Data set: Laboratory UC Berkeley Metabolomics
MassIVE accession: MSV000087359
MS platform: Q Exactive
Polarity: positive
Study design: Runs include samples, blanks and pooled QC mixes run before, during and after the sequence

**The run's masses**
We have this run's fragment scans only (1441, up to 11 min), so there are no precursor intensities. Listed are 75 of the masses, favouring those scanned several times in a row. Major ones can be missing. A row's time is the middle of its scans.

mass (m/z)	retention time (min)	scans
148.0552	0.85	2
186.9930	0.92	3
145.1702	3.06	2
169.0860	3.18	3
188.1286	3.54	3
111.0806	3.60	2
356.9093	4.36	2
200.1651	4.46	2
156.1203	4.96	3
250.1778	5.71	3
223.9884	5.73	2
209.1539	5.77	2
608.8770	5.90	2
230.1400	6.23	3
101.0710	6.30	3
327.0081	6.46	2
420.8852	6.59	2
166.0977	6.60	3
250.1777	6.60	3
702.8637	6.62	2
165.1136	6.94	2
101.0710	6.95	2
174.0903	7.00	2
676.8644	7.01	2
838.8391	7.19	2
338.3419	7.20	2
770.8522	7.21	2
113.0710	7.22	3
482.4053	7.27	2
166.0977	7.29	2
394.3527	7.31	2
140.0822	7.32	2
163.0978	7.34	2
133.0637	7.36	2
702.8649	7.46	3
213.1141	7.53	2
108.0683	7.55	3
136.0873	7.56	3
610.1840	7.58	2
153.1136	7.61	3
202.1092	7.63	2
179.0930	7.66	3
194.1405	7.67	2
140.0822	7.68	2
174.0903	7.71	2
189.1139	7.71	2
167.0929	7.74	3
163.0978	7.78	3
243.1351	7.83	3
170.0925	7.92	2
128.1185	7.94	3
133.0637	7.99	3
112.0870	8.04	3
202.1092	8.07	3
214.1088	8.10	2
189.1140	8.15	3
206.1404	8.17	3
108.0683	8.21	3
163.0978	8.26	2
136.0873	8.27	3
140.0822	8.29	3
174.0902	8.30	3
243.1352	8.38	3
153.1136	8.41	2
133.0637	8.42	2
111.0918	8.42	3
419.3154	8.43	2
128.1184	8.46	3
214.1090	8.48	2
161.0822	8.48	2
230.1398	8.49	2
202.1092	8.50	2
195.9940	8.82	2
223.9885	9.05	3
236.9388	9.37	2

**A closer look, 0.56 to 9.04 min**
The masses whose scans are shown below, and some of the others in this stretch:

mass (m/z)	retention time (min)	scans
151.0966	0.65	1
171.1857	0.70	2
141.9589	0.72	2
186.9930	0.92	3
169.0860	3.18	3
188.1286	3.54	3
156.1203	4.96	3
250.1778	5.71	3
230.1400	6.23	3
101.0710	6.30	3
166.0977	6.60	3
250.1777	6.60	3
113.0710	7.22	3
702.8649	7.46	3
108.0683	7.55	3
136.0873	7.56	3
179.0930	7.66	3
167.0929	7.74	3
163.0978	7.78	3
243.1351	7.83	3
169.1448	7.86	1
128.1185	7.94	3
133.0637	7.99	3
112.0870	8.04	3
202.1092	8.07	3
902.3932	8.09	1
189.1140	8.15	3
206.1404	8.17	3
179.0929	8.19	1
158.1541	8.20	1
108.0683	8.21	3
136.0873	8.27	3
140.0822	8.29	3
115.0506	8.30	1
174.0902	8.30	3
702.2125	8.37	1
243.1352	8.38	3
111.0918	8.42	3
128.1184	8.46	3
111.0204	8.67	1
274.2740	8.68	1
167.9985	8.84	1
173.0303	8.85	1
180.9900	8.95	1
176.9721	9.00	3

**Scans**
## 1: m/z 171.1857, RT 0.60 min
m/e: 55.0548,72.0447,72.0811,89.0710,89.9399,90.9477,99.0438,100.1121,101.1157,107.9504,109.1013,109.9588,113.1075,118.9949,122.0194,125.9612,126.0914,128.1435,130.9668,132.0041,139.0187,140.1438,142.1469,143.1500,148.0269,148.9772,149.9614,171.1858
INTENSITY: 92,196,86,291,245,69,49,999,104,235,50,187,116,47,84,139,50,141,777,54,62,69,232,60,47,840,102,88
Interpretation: C10H23N2+; most likely C10H22N2 as [M+H]+. No structure assigned. Some main peaks are unassigned, so the spectrum may be mixed.

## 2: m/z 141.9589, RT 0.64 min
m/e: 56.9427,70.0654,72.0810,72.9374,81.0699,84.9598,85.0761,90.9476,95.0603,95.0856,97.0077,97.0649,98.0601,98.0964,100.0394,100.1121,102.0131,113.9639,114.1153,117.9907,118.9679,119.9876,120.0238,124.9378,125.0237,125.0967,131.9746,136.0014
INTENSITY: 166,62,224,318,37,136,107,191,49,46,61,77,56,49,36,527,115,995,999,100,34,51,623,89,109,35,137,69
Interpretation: Probably not a sample metabolite as such: iron adduct ion, FeC3H4NO2+. Estimated probability 0.97.

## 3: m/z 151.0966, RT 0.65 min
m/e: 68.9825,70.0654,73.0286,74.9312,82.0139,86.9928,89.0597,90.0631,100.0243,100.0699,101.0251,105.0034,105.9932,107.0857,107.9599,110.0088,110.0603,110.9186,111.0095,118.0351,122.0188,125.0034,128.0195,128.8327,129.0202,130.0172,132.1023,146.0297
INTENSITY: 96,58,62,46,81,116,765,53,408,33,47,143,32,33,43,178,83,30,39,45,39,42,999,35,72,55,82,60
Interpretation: Composition C6H15O4+; not identified further. Some main peaks are unassigned, so the spectrum may be mixed.

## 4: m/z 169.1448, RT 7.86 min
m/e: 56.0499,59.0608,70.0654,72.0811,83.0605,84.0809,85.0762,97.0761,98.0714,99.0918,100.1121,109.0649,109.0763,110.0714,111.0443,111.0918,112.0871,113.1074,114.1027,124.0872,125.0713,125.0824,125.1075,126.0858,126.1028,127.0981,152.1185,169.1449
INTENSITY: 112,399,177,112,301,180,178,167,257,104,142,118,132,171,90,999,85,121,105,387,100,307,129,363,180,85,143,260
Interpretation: C8H17N4+; most likely C8H16N4 as [M+H]+. No structure assigned. Estimated probability 0.81.
Fragment ions: 56.0499 = C3H6N+ loss of C5H11N3; 59.0608 = C2H7N2+ loss of C6H10N2; 70.0654 = C4H8N+ loss of C4H9N3; 72.0811 = C4H10N+ loss of C4H7N3; 83.0605 = C4H7N2+ loss of C4H10N2; 84.0809 = C5H10N+ loss of C3H7N3; 85.0762 = C4H9N2+ loss of C4H8N2; 97.0761 = C5H9N2+ loss of C3H8N2; 98.0714 = C4H8N3+ loss of C4H9N; 99.0918 = C5H11N2+ loss of C3H6N2; 100.1121 = C6H14N+ loss of C2H3N3; 109.0763 = C6H9N2+ loss of C2H8N2; 110.0714 = C5H8N3+ loss of C3H9N; 111.0918 = C6H11N2+ loss of C2H6N2; 112.0871 = C5H10N3+ loss of C3H7N; 113.1074 = C6H13N2+ loss of C2H4N2; 114.1027 = C5H12N3+ loss of C3H5N; 124.0872 = C6H10N3+ loss of C2H7N; 125.0824 = C5H9N4+ loss of C3H8; 125.1075 = C7H13N2+ loss of CH4N2; 126.1028 = C6H12N3+ loss of C2H5N; 127.0981 = C5H11N4+ loss of C3H6; 152.1185 = C8H14N3+ loss of NH3; 169.1449 = C8H17N4+ (precursor)

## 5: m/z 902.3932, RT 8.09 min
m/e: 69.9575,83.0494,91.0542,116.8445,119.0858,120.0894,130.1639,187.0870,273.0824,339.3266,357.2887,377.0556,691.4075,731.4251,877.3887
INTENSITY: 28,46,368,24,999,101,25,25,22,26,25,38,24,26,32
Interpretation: Small ions: 119.0858 C9H11+, 91.0542 C7H7+. No formula scored well. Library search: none.

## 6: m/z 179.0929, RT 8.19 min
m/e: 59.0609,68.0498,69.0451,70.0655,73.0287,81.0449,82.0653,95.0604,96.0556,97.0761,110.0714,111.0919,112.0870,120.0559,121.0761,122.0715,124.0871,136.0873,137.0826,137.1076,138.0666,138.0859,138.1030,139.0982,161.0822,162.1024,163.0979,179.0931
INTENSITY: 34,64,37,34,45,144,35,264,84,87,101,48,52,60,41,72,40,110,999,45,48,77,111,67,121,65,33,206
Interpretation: C8H11N4O+; most likely C8H10N4O as [M+H]+. No structure assigned. Estimated probability 0.84.
Fragment ions: 68.0498 = C4H6N+ loss of C4H5N3O; 81.0449 = C4H5N2+ loss of C4H6N2O; 95.0604 = C5H7N2+ loss of C3H4N2O; 96.0556 = C4H6N3+ loss of C4H5NO; 97.0761 = C5H9N2+ loss of C3H2N2O; 110.0714 = C5H8N3+ loss of C3H3NO; 111.0919 = C6H11N2+ loss of C2N2O; 112.0870 = C5H10N3+ loss of C3HNO; 120.0559 = C6H6N3+ loss of C2H5NO; 121.0761 = C7H9N2+ loss of CH2N2O; 122.0715 = C6H8N3+ loss of C2H3NO; 136.0873 = C7H10N3+ loss of HNCO; 137.0826 = C6H9N4+ loss of C2H2O; 138.0666 = C6H8N3O+ loss of C2H3N; 161.0822 = C8H9N4+ loss of H2O; 179.0931 = C8H11N4O+ (precursor)

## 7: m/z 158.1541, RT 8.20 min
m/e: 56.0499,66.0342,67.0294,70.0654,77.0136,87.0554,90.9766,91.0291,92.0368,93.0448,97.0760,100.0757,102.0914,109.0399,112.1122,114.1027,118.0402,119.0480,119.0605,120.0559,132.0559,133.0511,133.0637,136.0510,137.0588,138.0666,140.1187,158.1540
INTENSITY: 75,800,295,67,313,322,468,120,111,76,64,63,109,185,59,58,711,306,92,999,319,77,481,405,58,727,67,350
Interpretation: Tentative composition C9H20NO+. Some main peaks are unassigned, so the spectrum may be mixed.

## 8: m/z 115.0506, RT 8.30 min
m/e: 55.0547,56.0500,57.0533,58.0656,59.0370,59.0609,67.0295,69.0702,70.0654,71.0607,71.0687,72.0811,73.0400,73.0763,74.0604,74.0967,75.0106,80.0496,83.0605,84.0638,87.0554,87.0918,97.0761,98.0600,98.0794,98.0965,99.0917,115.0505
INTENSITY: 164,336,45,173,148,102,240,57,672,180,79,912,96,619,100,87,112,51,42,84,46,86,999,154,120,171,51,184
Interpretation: Tentative composition C4H7N2O2+. This spectrum alone may not be enough to confirm it. Some main peaks are unassigned, so the spectrum may be mixed.

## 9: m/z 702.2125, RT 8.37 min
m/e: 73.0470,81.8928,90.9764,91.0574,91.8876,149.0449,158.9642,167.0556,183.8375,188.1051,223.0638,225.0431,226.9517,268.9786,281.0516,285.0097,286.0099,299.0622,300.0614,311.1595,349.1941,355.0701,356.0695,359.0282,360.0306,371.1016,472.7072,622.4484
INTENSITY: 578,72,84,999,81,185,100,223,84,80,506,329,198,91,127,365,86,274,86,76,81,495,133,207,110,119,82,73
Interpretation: No formula scored well. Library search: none.

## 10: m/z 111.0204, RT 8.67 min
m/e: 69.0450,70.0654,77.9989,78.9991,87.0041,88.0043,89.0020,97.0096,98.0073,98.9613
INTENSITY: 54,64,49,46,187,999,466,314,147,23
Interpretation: No formula scored well. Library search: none.

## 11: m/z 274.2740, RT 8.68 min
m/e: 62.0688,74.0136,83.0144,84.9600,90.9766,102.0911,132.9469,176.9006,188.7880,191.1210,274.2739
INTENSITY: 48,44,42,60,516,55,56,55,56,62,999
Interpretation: Tentative composition C16H36NO2+.

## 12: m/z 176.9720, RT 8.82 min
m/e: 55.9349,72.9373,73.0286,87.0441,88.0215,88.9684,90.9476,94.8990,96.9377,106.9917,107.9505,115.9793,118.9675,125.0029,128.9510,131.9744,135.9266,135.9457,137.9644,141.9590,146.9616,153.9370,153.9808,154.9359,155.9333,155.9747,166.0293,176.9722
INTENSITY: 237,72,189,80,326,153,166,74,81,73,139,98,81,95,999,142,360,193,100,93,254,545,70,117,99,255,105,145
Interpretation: Likely inorganic or metal-containing ion. Estimated probability 0.80.

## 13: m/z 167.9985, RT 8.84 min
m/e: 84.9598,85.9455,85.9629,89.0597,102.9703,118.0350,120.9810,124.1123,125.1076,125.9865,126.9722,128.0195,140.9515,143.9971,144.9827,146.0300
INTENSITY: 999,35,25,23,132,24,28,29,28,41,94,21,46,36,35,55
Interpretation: Likely inorganic or metal-containing ion. Estimated probability 0.80.

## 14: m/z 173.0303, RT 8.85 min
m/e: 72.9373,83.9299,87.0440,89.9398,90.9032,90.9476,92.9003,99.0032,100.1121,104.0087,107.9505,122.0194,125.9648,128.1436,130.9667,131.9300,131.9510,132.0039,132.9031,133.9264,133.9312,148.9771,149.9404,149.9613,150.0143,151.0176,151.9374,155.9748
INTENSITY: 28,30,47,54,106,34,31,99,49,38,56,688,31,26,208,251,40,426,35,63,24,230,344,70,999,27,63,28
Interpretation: Likely inorganic or metal-containing ion. A better scan would help confirm this. Estimated probability 0.78.

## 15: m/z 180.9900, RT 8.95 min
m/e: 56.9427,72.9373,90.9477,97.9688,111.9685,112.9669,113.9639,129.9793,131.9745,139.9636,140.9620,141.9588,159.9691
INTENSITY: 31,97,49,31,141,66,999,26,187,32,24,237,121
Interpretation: Likely inorganic or metal-containing ion. Estimated probability 0.80.

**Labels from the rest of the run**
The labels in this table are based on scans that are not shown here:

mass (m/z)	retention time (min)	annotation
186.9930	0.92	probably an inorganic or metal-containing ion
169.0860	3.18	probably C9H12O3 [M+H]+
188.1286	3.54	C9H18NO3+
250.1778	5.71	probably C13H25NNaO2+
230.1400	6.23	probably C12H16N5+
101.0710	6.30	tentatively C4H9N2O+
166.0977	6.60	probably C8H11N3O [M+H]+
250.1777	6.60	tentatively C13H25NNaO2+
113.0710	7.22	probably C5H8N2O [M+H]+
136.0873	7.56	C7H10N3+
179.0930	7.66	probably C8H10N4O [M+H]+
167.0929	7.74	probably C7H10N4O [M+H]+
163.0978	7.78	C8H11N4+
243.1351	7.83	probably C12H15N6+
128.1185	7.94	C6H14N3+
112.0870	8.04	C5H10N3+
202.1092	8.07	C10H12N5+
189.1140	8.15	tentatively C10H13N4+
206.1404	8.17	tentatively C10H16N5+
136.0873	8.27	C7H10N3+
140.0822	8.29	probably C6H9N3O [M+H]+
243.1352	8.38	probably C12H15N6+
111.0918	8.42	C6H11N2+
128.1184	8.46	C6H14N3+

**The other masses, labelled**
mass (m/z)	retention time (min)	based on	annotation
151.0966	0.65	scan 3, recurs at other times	probably C6H15O4+ (the spectrum may be mixed) (perhaps background, or a peak's tail)
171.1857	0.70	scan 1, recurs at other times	probably C10H22N2 [M+H]+ (the spectrum may be mixed) (perhaps background, or a peak's tail)
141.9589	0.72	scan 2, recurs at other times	probably an iron adduct ion (perhaps background, or a peak's tail)
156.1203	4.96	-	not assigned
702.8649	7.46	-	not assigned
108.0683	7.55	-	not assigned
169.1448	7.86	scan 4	probably C8H16N4 [M+H]+
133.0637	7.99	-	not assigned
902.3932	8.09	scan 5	not assigned
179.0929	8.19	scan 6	probably C8H10N4O [M+H]+
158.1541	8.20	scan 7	tentatively C9H20NO+ (the spectrum may be mixed)
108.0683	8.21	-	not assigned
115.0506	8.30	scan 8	tentatively C4H7N2O2+ (the spectrum may be mixed)
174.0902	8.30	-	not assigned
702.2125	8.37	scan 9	not assigned
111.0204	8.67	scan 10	not assigned
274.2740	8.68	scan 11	tentatively C16H36NO2+
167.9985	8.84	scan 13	probably an inorganic or metal-containing ion
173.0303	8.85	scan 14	probably an inorganic or metal-containing ion
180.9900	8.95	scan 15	probably an inorganic or metal-containing ion
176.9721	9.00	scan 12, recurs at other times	probably an inorganic or metal-containing ion (perhaps background, or a peak's tail)